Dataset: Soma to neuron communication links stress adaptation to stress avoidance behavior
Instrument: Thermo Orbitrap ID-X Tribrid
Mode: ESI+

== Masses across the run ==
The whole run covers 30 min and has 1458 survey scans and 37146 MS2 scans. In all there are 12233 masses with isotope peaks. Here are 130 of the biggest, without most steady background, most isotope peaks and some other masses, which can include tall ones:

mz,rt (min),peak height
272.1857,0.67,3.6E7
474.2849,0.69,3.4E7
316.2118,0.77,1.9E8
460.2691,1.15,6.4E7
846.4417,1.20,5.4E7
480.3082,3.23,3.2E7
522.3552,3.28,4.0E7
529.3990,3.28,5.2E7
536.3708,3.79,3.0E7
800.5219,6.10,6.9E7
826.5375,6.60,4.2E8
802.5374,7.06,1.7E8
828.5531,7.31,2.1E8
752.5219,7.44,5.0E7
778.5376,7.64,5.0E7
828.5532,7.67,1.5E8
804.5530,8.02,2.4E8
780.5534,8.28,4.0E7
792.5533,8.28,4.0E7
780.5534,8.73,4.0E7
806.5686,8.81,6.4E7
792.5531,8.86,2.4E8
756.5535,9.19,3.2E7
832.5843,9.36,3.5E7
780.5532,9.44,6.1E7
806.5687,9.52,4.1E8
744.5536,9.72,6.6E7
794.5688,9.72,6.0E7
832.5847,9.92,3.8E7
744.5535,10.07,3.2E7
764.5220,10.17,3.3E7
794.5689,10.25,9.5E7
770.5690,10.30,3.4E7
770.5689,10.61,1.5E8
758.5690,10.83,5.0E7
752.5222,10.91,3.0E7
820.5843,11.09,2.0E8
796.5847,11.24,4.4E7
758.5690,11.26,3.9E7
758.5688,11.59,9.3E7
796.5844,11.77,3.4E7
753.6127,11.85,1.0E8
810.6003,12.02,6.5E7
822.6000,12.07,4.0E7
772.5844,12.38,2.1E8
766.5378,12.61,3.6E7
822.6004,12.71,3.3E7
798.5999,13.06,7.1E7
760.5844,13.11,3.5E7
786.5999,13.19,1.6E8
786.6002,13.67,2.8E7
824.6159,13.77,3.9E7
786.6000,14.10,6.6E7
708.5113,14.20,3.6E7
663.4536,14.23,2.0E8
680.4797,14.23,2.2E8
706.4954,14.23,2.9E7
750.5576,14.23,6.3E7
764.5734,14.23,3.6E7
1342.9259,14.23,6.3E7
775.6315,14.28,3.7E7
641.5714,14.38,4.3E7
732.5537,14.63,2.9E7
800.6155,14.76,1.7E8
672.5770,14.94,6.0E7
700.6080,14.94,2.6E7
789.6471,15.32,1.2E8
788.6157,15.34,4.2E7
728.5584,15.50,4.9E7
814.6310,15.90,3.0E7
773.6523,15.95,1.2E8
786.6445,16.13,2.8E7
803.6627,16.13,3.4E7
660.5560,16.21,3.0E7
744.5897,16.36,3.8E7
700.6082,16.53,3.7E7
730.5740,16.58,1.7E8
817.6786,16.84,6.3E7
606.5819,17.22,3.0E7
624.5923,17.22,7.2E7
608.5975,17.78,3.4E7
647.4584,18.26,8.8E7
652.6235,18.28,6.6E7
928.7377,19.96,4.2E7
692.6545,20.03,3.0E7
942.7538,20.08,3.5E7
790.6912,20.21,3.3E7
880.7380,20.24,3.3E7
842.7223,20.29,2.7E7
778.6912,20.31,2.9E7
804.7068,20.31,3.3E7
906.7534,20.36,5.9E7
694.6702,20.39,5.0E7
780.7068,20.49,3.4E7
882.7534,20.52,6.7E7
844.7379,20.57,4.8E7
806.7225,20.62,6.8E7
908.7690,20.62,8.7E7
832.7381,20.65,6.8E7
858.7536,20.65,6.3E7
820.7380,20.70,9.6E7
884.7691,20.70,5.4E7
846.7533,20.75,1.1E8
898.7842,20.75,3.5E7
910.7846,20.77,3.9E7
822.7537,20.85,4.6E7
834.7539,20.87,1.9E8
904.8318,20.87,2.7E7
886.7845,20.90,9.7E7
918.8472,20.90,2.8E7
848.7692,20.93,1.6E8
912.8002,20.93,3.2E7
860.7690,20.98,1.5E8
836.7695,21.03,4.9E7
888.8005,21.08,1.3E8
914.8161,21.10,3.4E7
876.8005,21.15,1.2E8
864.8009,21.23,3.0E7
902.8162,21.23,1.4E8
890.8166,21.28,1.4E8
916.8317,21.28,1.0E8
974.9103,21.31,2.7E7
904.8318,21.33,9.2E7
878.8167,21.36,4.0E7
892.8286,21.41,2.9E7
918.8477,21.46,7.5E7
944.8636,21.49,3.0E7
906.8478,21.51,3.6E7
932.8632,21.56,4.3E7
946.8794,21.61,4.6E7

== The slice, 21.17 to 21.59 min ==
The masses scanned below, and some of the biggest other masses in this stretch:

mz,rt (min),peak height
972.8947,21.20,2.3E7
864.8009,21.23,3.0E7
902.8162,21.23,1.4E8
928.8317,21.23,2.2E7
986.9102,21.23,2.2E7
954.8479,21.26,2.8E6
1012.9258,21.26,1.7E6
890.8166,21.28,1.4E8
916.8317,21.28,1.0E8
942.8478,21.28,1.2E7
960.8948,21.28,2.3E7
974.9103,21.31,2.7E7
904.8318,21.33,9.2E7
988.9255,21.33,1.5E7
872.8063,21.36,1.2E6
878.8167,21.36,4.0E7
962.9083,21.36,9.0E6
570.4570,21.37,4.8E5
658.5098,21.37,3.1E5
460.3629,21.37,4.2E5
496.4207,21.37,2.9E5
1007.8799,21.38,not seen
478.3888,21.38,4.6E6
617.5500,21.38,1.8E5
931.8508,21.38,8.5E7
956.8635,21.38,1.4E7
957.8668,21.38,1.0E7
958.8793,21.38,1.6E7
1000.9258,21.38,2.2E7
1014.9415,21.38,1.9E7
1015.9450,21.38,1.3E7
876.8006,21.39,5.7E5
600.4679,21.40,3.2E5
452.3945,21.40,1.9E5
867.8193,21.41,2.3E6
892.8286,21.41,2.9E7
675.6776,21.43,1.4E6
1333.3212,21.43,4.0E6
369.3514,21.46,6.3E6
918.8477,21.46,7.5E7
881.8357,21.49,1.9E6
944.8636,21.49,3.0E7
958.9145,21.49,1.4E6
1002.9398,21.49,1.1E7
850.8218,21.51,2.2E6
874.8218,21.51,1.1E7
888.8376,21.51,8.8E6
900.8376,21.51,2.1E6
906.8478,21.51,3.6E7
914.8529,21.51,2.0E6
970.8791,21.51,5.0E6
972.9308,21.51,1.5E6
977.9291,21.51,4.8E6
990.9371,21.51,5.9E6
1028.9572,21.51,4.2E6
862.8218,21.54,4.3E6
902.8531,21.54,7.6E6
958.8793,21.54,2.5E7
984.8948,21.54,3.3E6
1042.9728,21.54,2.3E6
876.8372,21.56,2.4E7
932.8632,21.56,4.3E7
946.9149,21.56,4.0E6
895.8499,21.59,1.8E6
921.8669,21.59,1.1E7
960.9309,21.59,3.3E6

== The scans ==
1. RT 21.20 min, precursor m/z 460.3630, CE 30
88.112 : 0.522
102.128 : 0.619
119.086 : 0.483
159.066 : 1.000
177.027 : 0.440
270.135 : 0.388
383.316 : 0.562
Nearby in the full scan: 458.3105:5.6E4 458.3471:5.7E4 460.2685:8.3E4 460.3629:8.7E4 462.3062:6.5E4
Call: The ion is C25H50NO6+. Confidence 0.96.
Fragment ions: m/z 119.086 C9H11+; m/z 159.066 C7H11O4+

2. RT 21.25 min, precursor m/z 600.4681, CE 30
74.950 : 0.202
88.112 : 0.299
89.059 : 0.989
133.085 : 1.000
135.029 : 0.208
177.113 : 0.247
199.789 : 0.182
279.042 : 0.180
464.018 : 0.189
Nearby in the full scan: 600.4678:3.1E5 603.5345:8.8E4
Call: The ion is C30H66NO10+. Confidence 0.90.
Fragment ions: m/z 89.059 C4H9O2+; m/z 133.085 C6H13O3+; m/z 135.029 C4H7O5+

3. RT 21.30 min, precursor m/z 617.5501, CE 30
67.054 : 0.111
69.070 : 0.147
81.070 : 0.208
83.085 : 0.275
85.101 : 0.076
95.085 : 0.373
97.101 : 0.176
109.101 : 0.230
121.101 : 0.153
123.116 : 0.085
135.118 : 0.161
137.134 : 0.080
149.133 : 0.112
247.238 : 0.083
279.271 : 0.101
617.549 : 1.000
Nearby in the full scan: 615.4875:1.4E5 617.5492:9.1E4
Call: Best ion formula, uncertain: C40H73O4+.
Fragment ions: m/z 67.054 C5H7+; m/z 69.070 C5H9+; m/z 81.070 C6H9+; m/z 83.085 C6H11+; m/z 85.101 C6H13+; m/z 95.085 C7H11+; m/z 97.101 C7H13+; m/z 109.101 C8H13+; m/z 121.101 C9H13+; m/z 123.116 C9H15+; m/z 149.133 C11H17+; m/z 617.549 C40H73O4+ precursor

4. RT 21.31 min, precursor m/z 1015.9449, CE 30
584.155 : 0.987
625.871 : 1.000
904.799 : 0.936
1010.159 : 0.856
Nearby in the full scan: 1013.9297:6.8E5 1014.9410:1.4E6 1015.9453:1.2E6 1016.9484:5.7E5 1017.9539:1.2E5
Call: Best ion formula, uncertain: C65H124NO6+. What was isolated is the M+1 isotope of that ion.

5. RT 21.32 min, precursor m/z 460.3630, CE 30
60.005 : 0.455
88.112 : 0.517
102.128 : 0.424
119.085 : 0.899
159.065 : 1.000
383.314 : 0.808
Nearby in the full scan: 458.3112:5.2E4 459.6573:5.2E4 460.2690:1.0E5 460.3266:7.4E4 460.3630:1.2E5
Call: The ion is C25H50NO6+. Confidence 0.96.
Fragment ions: m/z 119.085 C9H11+; m/z 159.065 C7H11O4+; m/z 383.314 C23H43O4+ loss of C2H7NO2

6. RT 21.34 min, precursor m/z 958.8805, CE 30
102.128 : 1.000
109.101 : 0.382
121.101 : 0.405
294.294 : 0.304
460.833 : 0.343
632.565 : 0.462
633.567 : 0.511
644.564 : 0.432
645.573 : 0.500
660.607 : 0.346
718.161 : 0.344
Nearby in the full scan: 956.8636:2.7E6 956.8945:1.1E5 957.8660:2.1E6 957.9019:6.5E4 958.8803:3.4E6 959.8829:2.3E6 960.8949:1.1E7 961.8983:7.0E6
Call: Best ion formula, uncertain: C61H116NO6+.

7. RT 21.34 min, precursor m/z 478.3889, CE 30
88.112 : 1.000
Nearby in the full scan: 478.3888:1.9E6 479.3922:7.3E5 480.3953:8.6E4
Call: The ion is C29H52NO4+. Confidence 0.94. Likely class: Steroids and steroid derivatives.
Fragment ions: m/z 88.112 C5H14N+

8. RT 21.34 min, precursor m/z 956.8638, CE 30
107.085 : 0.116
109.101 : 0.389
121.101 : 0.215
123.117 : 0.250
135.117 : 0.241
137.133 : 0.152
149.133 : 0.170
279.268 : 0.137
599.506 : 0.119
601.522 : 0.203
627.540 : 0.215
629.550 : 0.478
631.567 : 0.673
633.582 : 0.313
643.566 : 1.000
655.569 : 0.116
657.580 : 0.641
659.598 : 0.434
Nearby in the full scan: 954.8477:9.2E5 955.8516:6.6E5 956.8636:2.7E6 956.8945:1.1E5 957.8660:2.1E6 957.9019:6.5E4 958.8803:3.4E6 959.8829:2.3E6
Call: The ion is C61H114NO6+. Confidence 0.99. Likely class: Glycerolipids.
Fragment ions: m/z 107.085 C8H11+; m/z 109.101 C8H13+; m/z 121.101 C9H13+; m/z 123.117 C9H15+; m/z 135.117 C10H15+; m/z 137.133 C10H17+; m/z 149.133 C11H17+; m/z 279.268 C19H35O+; m/z 629.550 C41H73O4+; m/z 633.582 C41H77O4+; m/z 643.566 C42H75O4+; m/z 657.580 C43H77O4+; m/z 659.598 C43H79O4+

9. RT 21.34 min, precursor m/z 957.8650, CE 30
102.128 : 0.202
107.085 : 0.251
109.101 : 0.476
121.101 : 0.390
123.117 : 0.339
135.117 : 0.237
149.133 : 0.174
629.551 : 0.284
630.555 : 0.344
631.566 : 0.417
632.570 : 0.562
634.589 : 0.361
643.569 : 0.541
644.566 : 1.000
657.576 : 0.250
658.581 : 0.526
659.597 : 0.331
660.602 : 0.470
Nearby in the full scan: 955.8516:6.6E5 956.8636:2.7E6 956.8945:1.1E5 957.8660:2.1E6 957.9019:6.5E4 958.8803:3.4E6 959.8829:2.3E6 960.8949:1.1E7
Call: The ion is C61H114NO6+. What was isolated is the M+1 isotope of that ion. Confidence 0.96.

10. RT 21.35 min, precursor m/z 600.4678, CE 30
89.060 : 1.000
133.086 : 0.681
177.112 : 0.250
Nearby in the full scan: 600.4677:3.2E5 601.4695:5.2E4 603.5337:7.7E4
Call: [M+NH4]+ of C30H62O10; probably Polidocanol, CCCCCCCCCCCCOCCOCCOCCOCCOCCOCCOCCOCCOCCO or a near isomer. Confidence 0.88.
Fragment ions: m/z 89.060 C4H9O2+; m/z 133.086 C6H13O3+; m/z 177.112 C8H17O4+

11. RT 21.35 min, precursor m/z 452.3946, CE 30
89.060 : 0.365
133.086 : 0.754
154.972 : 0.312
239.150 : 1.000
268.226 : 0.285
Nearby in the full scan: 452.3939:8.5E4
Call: Likely formula C24H50O6 ([M+NH4]+, ion C24H54NO6+).

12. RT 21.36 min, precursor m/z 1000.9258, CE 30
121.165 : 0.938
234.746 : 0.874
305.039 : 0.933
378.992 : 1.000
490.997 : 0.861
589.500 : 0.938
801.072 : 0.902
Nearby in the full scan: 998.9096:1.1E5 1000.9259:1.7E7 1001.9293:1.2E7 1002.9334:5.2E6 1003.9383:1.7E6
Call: Best ion formula, uncertain: C64H122NO6+. This scan alone may not settle the call. Some main peaks are unassigned, so the spectrum may be mixed.

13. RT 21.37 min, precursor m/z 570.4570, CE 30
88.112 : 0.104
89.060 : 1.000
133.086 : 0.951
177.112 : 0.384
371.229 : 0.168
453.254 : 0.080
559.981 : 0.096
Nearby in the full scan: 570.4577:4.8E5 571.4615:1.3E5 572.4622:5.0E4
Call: Likely formula C29H60O9 ([M+NH4]+, ion C29H64NO9+). Confidence 0.94.
Fragment ions: m/z 89.060 C4H9O2+; m/z 133.086 C6H13O3+; m/z 177.112 C8H17O4+
Chance of each structure for C29H60O9 [M+NH4]+: 0.26 CCCCCCCCCCCC(C)OCCOCCOCCOCCOCCOCCOCCOCCO; 0.14 CCCCCCCCCCCCCOCCOCCOCCOCCOCCOCCOCCOCCO; 0.04 CCCCCCCCCCC(CC)OCCOCCOCCOCCOCCOCCOCCOCCO (in silico); 0.03 CCCCCCC(CCCCCC)OCCOCCOCCOCCOCCOCCOCCOCCO (in silico); 0.53 none of these

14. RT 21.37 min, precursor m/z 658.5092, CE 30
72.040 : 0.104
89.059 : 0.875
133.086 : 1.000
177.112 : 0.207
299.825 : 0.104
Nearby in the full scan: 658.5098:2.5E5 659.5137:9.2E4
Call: Likely formula C33H68O11 ([M+NH4]+, ion C33H72NO11+). Confidence 0.84.
Fragment ions: m/z 89.059 C4H9O2+; m/z 133.086 C6H13O3+; m/z 177.112 C8H17O4+
Chance of each structure for C33H68O11 [M+NH4]+: 0.22 C13-Alcohol-10-ethoxylate, CCCCCCCCCCCCCOCCOCCOCCOCCOCCOCCOCCOCCOCCOCCO; 0.78 none of these

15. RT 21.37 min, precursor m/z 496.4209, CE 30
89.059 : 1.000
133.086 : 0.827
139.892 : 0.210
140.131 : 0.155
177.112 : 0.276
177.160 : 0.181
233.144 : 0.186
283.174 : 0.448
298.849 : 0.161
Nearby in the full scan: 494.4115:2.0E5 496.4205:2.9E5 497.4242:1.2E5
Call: Likely formula C26H54O7 ([M+NH4]+, ion C26H58NO7+). Confidence 0.88.
Fragment ions: m/z 283.174 C12H27O7+

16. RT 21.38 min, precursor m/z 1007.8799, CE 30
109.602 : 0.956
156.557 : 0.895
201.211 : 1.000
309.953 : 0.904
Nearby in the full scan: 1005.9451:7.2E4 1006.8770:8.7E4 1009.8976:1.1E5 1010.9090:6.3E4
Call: Best ion formula, uncertain: C65H116NO6+. What was isolated is the M+1 isotope of that ion.

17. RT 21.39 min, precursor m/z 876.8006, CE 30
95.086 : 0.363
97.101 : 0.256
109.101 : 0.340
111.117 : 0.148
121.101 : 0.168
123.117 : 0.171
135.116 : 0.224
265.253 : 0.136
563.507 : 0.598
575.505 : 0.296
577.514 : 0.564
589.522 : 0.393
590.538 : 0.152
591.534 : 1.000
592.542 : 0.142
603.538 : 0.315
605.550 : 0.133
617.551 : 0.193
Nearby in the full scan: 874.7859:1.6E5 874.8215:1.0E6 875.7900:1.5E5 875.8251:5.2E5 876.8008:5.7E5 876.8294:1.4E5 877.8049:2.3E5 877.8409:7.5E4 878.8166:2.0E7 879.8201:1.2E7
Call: Lipid: TG 52:2 (C55H102O6, [M+NH4]+).
Fragment ions: m/z 95.086 C7H11+; m/z 97.101 C7H13+; m/z 109.101 C8H13+; m/z 111.117 C8H15+; m/z 121.101 C9H13+; m/z 123.117 C9H15+; m/z 135.116 C10H15+; m/z 591.534 C38H71O4+; m/z 605.550 C39H73O4+; m/z 617.551 C40H73O4+

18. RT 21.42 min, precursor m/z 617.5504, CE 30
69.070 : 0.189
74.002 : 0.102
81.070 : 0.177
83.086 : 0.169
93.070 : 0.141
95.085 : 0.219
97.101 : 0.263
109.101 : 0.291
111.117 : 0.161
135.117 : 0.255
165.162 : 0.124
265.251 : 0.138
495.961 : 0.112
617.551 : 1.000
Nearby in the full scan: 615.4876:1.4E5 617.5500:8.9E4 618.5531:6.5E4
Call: Best ion formula, uncertain: C40H73O4+. Confidence 0.68.
Fragment ions: m/z 69.070 C5H9+; m/z 81.070 C6H9+; m/z 83.086 C6H11+; m/z 93.070 C7H9+; m/z 95.085 C7H11+; m/z 97.101 C7H13+; m/z 109.101 C8H13+; m/z 111.117 C8H15+; m/z 135.117 C10H15+; m/z 265.251 C18H33O+; m/z 617.551 C40H73O4+ precursor

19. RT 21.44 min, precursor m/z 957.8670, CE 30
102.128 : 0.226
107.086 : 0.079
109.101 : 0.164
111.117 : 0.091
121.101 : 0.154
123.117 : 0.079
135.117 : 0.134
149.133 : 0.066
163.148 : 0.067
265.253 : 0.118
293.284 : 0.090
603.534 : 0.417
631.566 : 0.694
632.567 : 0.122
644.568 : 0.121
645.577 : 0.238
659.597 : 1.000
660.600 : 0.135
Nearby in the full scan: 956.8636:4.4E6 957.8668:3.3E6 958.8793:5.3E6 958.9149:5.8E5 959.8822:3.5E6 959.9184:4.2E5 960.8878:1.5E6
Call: The ion is C61H114NO6+. What was isolated is the M+1 isotope of that ion. Confidence 0.98.

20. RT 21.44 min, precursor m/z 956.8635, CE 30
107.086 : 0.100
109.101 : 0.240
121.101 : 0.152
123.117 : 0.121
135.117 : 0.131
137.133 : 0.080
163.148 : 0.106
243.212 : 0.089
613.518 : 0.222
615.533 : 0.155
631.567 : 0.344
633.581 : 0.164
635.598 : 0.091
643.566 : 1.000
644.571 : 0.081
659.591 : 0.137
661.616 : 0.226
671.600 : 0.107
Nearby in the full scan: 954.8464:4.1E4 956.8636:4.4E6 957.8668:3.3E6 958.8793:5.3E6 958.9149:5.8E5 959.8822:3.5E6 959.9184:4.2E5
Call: Lipid: TG 58:4 (C61H110O6, [M+NH4]+).
Fragment ions: m/z 107.086 C8H11+; m/z 109.101 C8H13+; m/z 121.101 C9H13+; m/z 123.117 C9H15+; m/z 135.117 C10H15+; m/z 137.133 C10H17+; m/z 163.148 C12H19+; m/z 613.518 C40H69O4+; m/z 615.533 C40H71O4+; m/z 633.581 C41H77O4+; m/z 643.566 C42H75O4+

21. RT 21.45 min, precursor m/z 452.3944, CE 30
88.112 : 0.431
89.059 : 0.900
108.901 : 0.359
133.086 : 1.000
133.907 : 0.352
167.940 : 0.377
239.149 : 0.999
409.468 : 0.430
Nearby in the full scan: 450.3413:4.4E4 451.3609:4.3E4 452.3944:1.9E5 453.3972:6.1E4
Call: Best ion formula, uncertain: C24H54NO6+. Confidence 0.80.
Fragment ions: m/z 239.149 C10H23O6+

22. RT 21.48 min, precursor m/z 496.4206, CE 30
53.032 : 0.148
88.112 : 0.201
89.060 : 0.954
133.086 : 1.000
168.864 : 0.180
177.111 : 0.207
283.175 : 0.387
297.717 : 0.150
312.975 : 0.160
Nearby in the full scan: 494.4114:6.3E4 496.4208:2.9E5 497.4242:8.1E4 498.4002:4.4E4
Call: The ion is C26H58NO7+. Confidence 0.92.
Fragment ions: m/z 283.175 C12H27O7+

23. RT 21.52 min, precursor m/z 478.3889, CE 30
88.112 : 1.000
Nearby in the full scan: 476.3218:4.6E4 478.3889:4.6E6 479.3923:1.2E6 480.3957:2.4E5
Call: The ion is C29H52NO4+. Confidence 0.93. Likely class: Steroids and steroid derivatives.
Fragment ions: m/z 88.112 C5H14N+

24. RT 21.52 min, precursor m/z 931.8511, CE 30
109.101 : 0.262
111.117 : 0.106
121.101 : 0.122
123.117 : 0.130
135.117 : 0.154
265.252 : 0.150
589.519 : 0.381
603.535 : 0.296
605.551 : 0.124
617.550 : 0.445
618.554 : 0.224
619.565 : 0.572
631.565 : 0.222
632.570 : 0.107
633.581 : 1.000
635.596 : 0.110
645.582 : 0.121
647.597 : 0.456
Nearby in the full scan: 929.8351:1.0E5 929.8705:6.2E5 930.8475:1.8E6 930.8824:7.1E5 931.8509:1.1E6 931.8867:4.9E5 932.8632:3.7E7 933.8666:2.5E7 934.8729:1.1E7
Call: Best ion formula, uncertain: C59H112NO6+.

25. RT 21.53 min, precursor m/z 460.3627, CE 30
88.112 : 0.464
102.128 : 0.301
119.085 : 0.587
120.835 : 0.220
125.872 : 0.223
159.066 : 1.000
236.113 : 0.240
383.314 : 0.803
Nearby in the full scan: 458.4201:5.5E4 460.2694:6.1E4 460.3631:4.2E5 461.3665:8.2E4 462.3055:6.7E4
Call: The ion is C25H50NO6+. Confidence 0.96.
Fragment ions: m/z 119.085 C9H11+; m/z 159.066 C7H11O4+; m/z 383.314 C23H43O4+ loss of C2H7NO2

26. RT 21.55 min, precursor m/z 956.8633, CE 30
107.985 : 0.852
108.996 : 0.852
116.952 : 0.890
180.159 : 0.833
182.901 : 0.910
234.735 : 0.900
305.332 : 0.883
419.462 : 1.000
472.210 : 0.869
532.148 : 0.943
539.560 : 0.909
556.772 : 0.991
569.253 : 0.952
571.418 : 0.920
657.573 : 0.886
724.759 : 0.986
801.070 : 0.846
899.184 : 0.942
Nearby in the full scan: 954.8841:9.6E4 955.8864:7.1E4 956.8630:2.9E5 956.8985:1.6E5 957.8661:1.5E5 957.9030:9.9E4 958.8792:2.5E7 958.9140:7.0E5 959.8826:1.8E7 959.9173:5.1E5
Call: Best ion formula, uncertain: C61H114NO6+. Some main peaks are unassigned, so the spectrum may be mixed.

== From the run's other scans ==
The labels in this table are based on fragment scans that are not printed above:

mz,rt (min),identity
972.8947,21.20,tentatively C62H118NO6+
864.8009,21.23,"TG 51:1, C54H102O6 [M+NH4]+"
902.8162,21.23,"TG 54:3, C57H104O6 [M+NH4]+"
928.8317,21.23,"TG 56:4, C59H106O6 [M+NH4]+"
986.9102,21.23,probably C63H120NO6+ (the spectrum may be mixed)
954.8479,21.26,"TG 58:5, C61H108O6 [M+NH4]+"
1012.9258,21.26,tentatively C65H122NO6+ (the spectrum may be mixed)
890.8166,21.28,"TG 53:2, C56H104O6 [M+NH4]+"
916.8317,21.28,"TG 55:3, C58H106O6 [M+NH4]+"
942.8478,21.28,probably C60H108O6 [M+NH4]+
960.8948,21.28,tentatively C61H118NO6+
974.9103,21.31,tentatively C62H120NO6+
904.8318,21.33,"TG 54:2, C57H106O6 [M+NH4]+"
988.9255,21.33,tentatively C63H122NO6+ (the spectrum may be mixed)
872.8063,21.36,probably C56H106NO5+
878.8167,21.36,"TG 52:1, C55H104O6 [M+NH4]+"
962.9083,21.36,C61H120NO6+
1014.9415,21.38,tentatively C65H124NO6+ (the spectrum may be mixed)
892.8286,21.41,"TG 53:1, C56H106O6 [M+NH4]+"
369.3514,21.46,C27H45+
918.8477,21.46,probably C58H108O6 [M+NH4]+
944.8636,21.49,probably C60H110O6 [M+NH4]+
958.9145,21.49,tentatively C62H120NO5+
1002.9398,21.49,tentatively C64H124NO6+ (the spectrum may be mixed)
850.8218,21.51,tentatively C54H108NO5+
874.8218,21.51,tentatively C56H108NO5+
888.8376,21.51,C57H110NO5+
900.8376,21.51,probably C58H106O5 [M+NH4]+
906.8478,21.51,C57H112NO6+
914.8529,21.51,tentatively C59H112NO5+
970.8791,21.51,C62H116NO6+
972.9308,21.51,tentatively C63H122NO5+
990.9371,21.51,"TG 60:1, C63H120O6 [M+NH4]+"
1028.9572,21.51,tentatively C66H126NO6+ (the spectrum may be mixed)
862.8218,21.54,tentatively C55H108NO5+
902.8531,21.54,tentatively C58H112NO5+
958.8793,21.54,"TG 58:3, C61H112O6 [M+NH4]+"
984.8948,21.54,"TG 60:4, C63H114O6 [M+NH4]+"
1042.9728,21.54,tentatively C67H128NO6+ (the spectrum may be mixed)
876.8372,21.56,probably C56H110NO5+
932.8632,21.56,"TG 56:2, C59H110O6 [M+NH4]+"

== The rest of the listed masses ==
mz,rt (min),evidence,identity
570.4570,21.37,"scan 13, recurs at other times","probably C29H60O9 [M+NH4]+ (perhaps background, or a peak's tail)"
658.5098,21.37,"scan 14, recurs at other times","probably C33H68O11 [M+NH4]+ (perhaps background, or a peak's tail)"
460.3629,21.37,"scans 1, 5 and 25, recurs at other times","C25H50NO6+ (perhaps background, or a peak's tail)"
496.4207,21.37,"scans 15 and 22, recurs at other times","probably C26H54O7 [M+NH4]+ (perhaps background, or a peak's tail)"
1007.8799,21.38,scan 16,"perhaps an isotope peak of C65H116NO6+ (not in the survey scan, so doubtful)"
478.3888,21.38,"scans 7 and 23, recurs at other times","C29H52NO4+ (perhaps background, or a peak's tail)"
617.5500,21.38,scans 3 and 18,tentatively C40H73O4+
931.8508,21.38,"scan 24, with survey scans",probably an isotope peak of 930.8475
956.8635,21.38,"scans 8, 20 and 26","TG 58:4, C61H110O6 [M+NH4]+"
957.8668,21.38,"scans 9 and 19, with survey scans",probably an isotope peak of 956.8635
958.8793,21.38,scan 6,tentatively C61H116NO6+
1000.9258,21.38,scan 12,tentatively C64H122NO6+ (the spectrum may be mixed)
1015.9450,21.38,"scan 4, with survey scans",probably an isotope peak of 1014.9415
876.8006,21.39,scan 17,"TG 52:2, C55H102O6 [M+NH4]+"
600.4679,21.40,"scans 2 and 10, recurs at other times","likely Polidocanol or an isomer, C30H62O10 [M+NH4]+, usually a lab contaminant (perhaps background, or a peak's tail)"
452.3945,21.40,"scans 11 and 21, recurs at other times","probably C24H50O6 [M+NH4]+ (perhaps background, or a peak's tail)"
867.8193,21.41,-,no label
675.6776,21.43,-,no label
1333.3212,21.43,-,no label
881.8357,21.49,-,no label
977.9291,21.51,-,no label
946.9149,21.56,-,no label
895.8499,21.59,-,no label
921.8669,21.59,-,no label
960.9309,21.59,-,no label